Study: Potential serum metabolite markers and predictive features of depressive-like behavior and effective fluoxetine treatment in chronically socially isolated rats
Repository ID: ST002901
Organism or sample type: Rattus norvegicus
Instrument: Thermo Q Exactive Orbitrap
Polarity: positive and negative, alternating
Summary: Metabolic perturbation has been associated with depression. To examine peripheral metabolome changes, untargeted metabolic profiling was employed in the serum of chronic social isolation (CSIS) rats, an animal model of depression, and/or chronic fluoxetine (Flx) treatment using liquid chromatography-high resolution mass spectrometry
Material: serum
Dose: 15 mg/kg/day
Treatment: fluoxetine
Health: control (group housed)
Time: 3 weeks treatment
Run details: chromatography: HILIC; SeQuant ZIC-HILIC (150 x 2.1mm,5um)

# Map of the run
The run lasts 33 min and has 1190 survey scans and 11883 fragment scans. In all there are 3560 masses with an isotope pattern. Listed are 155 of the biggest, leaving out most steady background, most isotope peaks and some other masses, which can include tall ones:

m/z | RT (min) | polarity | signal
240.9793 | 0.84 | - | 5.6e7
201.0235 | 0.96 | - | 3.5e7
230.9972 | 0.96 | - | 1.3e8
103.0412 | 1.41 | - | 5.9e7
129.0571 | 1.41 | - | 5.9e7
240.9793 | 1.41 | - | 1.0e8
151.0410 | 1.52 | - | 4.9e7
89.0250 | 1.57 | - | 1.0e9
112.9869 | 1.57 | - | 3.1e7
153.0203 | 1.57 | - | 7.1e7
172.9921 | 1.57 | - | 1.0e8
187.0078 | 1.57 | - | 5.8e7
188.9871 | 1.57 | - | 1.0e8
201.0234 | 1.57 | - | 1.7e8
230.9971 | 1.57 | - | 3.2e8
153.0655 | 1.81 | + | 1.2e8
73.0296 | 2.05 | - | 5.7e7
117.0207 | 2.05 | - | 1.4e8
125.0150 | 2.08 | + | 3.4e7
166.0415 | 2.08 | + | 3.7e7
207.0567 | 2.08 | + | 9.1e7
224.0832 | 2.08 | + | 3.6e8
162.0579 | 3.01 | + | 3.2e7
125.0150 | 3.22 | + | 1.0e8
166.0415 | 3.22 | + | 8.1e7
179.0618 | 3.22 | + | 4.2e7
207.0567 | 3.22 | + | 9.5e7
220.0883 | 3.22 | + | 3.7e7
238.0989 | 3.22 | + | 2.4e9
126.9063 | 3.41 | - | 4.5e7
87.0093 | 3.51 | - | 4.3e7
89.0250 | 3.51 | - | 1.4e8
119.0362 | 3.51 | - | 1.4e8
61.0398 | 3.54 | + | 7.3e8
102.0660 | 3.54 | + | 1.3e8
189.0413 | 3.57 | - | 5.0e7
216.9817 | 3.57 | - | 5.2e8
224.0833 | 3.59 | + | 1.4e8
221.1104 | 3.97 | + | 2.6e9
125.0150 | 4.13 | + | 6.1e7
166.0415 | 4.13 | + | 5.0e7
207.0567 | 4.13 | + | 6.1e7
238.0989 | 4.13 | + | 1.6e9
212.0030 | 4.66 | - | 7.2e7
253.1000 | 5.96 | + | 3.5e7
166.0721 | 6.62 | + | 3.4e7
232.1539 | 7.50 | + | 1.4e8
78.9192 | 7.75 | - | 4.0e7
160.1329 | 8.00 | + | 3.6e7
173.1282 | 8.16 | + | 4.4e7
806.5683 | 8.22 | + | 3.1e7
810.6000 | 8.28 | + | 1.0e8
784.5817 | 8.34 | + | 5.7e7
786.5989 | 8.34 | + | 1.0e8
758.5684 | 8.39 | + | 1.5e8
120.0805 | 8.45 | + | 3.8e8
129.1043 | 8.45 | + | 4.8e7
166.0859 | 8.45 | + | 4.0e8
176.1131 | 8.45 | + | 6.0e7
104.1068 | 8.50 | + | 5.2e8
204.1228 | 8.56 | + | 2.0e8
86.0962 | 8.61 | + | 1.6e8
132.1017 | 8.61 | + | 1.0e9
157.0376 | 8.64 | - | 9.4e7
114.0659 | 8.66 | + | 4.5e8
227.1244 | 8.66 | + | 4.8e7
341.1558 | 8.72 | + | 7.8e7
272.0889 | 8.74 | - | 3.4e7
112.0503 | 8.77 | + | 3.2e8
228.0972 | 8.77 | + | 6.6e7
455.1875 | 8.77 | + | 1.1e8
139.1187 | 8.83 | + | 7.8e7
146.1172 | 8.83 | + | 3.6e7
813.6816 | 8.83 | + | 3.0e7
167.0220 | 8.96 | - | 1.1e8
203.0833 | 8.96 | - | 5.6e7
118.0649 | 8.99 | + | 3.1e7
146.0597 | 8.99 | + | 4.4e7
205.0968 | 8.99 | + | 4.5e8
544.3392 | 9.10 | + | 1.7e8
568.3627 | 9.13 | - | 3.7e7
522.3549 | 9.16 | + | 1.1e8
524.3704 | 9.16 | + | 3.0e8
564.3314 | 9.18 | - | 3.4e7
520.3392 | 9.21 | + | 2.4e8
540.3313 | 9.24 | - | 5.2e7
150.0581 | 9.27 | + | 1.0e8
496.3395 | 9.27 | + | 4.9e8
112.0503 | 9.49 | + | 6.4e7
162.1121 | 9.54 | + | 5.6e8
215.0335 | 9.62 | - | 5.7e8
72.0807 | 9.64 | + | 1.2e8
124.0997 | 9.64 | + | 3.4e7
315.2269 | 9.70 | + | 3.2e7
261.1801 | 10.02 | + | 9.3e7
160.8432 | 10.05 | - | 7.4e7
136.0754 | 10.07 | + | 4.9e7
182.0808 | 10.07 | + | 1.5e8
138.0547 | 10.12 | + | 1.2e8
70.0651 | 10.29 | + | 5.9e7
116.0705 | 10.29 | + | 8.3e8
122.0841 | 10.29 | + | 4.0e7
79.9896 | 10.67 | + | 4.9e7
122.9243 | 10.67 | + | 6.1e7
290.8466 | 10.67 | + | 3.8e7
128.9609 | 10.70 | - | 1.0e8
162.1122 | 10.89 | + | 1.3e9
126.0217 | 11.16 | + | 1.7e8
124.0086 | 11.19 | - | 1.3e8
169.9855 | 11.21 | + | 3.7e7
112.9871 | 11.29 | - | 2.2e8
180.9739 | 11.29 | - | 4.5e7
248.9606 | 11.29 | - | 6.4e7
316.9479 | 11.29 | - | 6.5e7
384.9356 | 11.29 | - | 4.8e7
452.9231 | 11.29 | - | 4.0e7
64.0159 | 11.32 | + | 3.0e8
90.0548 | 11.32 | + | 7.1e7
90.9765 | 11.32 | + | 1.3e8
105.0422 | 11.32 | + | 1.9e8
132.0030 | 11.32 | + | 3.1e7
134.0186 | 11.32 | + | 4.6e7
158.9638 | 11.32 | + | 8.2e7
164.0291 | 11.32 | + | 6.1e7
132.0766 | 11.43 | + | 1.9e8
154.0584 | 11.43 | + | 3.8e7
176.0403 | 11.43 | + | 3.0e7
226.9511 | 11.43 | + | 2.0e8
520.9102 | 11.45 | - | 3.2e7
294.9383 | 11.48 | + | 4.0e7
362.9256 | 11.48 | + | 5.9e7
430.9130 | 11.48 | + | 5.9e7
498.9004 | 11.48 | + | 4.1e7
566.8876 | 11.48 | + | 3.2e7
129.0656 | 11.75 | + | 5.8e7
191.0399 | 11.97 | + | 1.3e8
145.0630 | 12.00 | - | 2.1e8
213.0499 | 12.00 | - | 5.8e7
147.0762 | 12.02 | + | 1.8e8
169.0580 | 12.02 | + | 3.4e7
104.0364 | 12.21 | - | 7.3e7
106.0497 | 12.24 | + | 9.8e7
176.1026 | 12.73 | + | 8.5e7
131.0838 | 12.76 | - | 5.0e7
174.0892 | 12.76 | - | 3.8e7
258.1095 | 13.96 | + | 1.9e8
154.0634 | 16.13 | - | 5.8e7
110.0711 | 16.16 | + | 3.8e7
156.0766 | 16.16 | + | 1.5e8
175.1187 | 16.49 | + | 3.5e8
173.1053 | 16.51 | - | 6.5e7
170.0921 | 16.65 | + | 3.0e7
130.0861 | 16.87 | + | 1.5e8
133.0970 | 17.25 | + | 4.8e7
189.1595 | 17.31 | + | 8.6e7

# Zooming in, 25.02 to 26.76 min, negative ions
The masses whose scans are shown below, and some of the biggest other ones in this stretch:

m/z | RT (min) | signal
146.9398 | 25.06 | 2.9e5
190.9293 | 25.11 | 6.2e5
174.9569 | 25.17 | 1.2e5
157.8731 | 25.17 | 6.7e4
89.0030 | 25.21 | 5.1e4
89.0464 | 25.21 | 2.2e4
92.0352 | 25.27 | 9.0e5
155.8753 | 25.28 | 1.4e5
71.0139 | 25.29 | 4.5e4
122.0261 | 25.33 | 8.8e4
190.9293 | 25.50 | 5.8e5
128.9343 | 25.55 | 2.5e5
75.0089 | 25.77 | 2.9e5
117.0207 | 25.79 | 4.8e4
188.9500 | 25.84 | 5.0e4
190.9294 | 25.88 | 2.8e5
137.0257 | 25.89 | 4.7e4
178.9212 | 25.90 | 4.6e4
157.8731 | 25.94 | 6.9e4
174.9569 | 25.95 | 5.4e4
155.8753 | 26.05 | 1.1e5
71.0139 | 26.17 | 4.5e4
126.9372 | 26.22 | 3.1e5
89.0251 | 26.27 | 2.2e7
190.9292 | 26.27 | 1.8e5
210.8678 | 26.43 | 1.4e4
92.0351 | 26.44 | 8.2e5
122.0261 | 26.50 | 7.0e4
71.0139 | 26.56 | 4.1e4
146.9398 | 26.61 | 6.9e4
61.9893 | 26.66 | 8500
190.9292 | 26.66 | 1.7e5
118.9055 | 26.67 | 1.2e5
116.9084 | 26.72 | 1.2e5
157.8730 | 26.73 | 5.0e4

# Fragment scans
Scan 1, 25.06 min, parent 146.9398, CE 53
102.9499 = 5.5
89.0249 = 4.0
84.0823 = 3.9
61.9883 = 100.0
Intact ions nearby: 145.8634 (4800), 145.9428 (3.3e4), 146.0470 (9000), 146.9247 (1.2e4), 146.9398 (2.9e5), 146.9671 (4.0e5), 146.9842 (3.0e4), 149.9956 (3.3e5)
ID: Likely inorganic or metal-containing ion. A better scan would help confirm this. The spectrum may be mixed.

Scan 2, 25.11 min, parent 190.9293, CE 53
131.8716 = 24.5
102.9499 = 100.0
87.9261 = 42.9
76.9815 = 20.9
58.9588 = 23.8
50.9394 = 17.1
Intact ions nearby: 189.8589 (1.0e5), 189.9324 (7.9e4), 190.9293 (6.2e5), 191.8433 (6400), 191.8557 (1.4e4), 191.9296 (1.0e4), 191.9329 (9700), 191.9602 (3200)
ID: Likely inorganic or metal-containing ion. A better scan would help confirm this.

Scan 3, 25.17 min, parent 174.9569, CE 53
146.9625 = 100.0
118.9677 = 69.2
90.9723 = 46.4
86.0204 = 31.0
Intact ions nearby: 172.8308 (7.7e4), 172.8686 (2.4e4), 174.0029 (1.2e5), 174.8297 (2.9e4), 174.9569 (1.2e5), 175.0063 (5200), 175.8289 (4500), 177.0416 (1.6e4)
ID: Likely inorganic or metal-containing ion. A better scan would help confirm this.

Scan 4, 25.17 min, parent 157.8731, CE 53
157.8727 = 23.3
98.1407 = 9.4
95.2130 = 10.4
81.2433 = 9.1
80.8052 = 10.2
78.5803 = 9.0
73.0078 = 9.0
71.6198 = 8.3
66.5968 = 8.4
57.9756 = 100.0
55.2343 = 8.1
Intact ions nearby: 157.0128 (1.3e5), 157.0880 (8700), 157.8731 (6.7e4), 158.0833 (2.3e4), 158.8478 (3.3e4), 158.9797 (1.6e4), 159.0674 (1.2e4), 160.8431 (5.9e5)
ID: Likely inorganic or metal-containing ion. A better scan would help confirm this.

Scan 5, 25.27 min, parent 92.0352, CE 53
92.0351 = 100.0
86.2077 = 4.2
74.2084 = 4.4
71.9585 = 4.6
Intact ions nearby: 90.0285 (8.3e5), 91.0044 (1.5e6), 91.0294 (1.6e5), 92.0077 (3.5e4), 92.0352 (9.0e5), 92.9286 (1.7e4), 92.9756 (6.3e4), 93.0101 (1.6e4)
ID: Tentative composition C2H6NO3-. A better scan would help confirm this.

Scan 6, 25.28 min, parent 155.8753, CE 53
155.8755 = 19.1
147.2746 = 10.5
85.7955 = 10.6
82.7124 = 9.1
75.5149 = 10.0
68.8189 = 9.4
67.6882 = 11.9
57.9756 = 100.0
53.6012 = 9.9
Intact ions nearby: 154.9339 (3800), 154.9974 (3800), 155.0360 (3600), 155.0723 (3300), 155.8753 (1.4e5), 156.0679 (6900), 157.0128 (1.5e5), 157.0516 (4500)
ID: Likely inorganic or metal-containing ion. A better scan would help confirm this.

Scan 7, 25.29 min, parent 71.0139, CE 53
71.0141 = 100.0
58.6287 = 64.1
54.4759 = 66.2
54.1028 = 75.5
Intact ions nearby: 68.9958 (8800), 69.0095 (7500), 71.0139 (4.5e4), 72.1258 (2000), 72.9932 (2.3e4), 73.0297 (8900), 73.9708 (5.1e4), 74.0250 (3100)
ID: Tentative composition C3H3O2-. This ion alone may not settle the call. Some main peaks are unassigned, so the spectrum may be mixed.

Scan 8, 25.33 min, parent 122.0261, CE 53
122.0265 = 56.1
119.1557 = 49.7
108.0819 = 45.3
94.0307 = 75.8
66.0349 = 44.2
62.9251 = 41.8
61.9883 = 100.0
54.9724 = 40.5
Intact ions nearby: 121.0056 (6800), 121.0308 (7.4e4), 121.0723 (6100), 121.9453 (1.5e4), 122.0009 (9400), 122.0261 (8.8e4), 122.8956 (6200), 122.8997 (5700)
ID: Likely inorganic or metal-containing ion. A better scan would help confirm this.

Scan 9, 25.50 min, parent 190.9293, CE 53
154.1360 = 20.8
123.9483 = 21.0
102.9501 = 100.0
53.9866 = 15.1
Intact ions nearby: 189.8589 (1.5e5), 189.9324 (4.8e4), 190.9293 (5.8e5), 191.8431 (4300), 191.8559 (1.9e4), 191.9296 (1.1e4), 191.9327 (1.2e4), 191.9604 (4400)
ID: Likely inorganic or metal-containing ion.

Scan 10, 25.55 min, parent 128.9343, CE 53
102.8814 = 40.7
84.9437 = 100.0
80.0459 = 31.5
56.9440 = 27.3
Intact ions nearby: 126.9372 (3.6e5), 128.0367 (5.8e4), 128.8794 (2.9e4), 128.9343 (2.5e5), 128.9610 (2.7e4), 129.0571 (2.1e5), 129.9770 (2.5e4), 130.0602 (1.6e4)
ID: Likely inorganic or metal-containing ion. The spectrum may be mixed.

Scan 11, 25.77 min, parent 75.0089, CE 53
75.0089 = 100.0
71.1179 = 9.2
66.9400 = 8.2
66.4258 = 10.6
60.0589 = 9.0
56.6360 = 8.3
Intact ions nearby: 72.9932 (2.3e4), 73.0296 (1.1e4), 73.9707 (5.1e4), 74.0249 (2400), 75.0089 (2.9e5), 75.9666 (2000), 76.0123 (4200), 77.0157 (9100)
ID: Ion formula C2H3O3-; adduct and structure open. A better scan would help confirm this.

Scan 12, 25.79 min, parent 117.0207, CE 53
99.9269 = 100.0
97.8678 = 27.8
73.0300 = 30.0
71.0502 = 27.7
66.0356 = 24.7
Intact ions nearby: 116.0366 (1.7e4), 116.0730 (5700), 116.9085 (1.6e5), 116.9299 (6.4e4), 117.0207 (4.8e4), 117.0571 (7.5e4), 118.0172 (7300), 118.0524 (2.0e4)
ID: No confident formula. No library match. The spectrum may be mixed.

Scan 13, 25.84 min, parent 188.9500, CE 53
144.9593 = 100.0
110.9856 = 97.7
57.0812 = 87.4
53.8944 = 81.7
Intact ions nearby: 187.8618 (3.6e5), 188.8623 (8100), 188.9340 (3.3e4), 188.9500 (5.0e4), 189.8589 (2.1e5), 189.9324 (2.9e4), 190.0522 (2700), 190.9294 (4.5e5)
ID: Likely inorganic or metal-containing ion.

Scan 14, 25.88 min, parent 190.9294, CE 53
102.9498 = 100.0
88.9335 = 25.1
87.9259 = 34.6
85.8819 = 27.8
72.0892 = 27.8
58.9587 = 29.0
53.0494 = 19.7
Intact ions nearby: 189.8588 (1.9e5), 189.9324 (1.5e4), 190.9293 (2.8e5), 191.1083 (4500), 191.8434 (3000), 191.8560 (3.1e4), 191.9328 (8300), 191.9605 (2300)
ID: Likely inorganic or metal-containing ion. A better scan would help confirm this.

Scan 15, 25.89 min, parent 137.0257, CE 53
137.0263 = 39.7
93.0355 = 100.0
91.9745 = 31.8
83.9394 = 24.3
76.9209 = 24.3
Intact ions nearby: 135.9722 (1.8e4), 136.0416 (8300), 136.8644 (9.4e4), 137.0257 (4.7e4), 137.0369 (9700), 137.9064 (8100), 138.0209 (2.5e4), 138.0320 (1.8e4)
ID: Likely inorganic or metal-containing ion. The spectrum may be mixed.

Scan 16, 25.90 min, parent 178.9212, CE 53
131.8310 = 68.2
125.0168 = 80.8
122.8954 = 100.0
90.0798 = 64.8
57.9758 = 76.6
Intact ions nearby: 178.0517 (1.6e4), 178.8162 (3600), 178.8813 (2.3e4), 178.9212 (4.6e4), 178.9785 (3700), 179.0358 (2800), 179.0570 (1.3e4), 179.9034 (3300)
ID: Likely inorganic or metal-containing ion. The spectrum may be mixed.

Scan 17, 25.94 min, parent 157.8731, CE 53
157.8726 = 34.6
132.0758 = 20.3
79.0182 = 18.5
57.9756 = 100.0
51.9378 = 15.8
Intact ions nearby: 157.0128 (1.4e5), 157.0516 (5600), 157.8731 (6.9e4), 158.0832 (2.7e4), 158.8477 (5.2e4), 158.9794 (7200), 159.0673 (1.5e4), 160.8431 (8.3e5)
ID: Likely inorganic or metal-containing ion.

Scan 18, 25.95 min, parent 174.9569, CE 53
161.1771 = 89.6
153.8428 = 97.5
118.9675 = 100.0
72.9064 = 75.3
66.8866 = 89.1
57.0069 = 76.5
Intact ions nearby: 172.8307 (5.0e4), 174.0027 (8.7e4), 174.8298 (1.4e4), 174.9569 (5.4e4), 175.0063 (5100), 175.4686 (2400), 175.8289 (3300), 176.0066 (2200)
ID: Likely inorganic or metal-containing ion.

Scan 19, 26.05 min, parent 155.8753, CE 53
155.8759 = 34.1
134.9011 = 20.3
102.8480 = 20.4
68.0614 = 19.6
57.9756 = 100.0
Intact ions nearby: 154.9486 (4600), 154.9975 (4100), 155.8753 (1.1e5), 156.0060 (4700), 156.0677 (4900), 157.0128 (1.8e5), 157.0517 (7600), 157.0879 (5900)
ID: Likely inorganic or metal-containing ion.

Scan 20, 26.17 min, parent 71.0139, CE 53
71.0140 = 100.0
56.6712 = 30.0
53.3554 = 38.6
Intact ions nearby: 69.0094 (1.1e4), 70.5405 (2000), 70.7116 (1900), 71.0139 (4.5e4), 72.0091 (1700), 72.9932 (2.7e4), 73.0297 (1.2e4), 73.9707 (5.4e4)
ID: Tentative composition C3H3O2-. This ion alone may not settle the call.

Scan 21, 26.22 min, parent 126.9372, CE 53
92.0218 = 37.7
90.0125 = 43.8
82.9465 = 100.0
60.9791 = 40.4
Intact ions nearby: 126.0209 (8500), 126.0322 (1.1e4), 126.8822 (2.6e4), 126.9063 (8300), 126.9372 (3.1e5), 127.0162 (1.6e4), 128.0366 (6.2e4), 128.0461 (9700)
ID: Likely inorganic or metal-containing ion. A better scan would help confirm this.

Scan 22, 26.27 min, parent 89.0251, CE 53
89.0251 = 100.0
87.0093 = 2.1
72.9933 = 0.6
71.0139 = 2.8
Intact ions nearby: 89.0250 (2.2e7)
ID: Ion C3H5O3-, likely [M-H]- of C3H6O3; structure open.
Chance of each structure for C3H6O3 [M-H]-:
  Lactic acid, CC(O)C(=O)O: 0.17
  1,1-dihydroxypropan-2-one, CC(=O)C(O)O: 0.08
  Dihydroxyacetone, O=C(CO)CO: 0.06
  prop-2-ene-1,1,2-triol, C=C(O)C(O)O: 0.05
  3,3-dihydroxypropanal, O=CCC(O)O: 0.04
  not listed: 0.60
Peak formulas, by exact mass:
  89.0251 = precursor
  72.9933 = C2HO3-
  71.0139 = C3H3O2-

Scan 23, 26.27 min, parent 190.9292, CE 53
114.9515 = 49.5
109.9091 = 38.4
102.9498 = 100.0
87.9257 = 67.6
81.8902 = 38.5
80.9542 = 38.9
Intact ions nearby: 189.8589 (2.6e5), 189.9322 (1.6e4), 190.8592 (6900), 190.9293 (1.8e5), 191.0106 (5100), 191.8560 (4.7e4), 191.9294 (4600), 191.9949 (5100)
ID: Likely inorganic or metal-containing ion.

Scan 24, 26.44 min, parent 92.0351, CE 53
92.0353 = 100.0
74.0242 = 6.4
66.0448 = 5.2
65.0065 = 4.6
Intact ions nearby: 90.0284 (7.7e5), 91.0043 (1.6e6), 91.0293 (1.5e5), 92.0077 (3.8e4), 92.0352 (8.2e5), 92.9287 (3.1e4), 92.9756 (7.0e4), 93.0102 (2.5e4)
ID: Ion formula C2H6NO3-; adduct and structure open.

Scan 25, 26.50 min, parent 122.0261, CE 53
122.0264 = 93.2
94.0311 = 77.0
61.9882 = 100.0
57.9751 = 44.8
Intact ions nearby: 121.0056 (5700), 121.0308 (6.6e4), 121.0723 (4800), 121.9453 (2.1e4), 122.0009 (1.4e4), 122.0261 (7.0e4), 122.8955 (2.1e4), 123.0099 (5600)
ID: Likely inorganic or metal-containing ion.

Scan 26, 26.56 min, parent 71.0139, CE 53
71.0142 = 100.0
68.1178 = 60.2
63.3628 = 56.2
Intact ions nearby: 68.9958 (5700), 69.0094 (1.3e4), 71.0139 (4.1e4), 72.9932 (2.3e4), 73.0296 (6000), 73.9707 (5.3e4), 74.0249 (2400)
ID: Tentative composition C3H3O2-. This ion alone may not settle the call. Some main peaks are unassigned, so the spectrum may be mixed.

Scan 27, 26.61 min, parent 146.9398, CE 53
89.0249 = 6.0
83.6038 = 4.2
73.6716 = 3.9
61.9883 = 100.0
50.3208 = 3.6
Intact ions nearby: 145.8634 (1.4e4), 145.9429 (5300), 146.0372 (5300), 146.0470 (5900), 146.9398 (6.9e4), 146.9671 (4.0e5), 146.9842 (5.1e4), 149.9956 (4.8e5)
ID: Likely inorganic or metal-containing ion. A better scan would help confirm this. The spectrum may be mixed.

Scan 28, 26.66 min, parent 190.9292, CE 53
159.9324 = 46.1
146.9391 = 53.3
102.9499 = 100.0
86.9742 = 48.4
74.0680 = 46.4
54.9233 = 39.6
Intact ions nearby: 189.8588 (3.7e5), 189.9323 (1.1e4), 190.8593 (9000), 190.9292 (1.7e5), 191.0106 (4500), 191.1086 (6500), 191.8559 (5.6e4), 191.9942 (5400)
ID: Likely inorganic or metal-containing ion.

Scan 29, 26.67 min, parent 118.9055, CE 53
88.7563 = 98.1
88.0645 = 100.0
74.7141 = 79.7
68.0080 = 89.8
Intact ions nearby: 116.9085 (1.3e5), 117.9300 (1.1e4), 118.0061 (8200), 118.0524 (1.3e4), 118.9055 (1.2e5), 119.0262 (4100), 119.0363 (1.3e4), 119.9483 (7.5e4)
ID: Likely inorganic or metal-containing ion. A better scan would help confirm this.

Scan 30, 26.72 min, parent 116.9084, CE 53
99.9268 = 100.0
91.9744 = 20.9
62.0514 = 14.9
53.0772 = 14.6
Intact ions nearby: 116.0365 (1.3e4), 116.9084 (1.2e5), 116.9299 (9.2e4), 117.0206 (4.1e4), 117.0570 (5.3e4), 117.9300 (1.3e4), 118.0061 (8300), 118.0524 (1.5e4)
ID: Likely inorganic or metal-containing ion. The spectrum may be mixed.

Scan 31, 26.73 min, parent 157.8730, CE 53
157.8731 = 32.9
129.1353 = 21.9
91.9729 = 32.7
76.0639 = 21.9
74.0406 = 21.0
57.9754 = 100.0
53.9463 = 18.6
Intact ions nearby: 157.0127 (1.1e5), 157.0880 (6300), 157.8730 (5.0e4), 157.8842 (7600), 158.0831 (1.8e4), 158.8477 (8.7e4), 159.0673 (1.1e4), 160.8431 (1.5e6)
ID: Likely inorganic or metal-containing ion. A better scan would help confirm this.

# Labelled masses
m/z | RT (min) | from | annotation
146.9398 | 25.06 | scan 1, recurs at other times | probably an inorganic or metal-containing ion (perhaps background, or a peak's tail)
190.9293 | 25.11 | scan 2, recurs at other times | probably an inorganic or metal-containing ion (perhaps background, or a peak's tail)
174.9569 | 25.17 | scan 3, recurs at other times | probably an inorganic or metal-containing ion (perhaps background, or a peak's tail)
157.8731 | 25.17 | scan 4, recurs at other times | probably an inorganic or metal-containing ion (perhaps background, or a peak's tail)
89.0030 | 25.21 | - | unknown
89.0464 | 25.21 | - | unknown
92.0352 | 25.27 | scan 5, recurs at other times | tentatively C2H6NO3- (perhaps background, or a peak's tail)
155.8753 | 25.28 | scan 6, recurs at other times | probably an inorganic or metal-containing ion (perhaps background, or a peak's tail)
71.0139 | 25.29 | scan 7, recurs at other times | tentatively C3H3O2- (the spectrum may be mixed) (perhaps background, or a peak's tail)
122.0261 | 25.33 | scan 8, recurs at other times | probably an inorganic or metal-containing ion (perhaps background, or a peak's tail)
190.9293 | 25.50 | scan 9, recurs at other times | probably an inorganic or metal-containing ion (perhaps background, or a peak's tail)
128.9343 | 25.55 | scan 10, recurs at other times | probably an inorganic or metal-containing ion (perhaps background, or a peak's tail)
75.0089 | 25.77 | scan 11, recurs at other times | probably C2H3O3- (perhaps background, or a peak's tail)
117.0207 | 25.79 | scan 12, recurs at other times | unknown (perhaps background, or a peak's tail)
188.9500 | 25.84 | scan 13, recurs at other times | probably an inorganic or metal-containing ion (perhaps background, or a peak's tail)
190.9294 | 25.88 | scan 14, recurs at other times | probably an inorganic or metal-containing ion (perhaps background, or a peak's tail)
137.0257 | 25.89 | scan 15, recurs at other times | probably an inorganic or metal-containing ion (perhaps background, or a peak's tail)
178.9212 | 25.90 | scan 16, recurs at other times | probably an inorganic or metal-containing ion (perhaps background, or a peak's tail)
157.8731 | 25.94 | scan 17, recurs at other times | probably an inorganic or metal-containing ion (perhaps background, or a peak's tail)
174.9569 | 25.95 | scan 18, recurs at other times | probably an inorganic or metal-containing ion (perhaps background, or a peak's tail)
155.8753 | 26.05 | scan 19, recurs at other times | probably an inorganic or metal-containing ion (perhaps background, or a peak's tail)
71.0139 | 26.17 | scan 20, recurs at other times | tentatively C3H3O2- (perhaps background, or a peak's tail)
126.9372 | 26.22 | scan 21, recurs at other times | probably an inorganic or metal-containing ion (perhaps background, or a peak's tail)
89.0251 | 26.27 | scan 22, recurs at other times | probably C3H6O3 [M-H]- (perhaps background, or a peak's tail)
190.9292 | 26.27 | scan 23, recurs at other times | probably an inorganic or metal-containing ion (perhaps background, or a peak's tail)
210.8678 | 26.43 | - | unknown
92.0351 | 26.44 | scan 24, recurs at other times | probably C2H6NO3- (perhaps background, or a peak's tail)
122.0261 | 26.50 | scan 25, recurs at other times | probably an inorganic or metal-containing ion (perhaps background, or a peak's tail)
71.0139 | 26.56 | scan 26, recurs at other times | tentatively C3H3O2- (the spectrum may be mixed) (perhaps background, or a peak's tail)
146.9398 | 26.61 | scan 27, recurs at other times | probably an inorganic or metal-containing ion (perhaps background, or a peak's tail)
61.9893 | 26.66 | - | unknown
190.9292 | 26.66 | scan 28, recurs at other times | probably an inorganic or metal-containing ion (perhaps background, or a peak's tail)
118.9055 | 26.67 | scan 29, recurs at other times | probably an inorganic or metal-containing ion (perhaps background, or a peak's tail)
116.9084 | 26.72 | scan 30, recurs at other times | probably an inorganic or metal-containing ion (perhaps background, or a peak's tail)
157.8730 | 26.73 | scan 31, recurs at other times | probably an inorganic or metal-containing ion (perhaps background, or a peak's tail)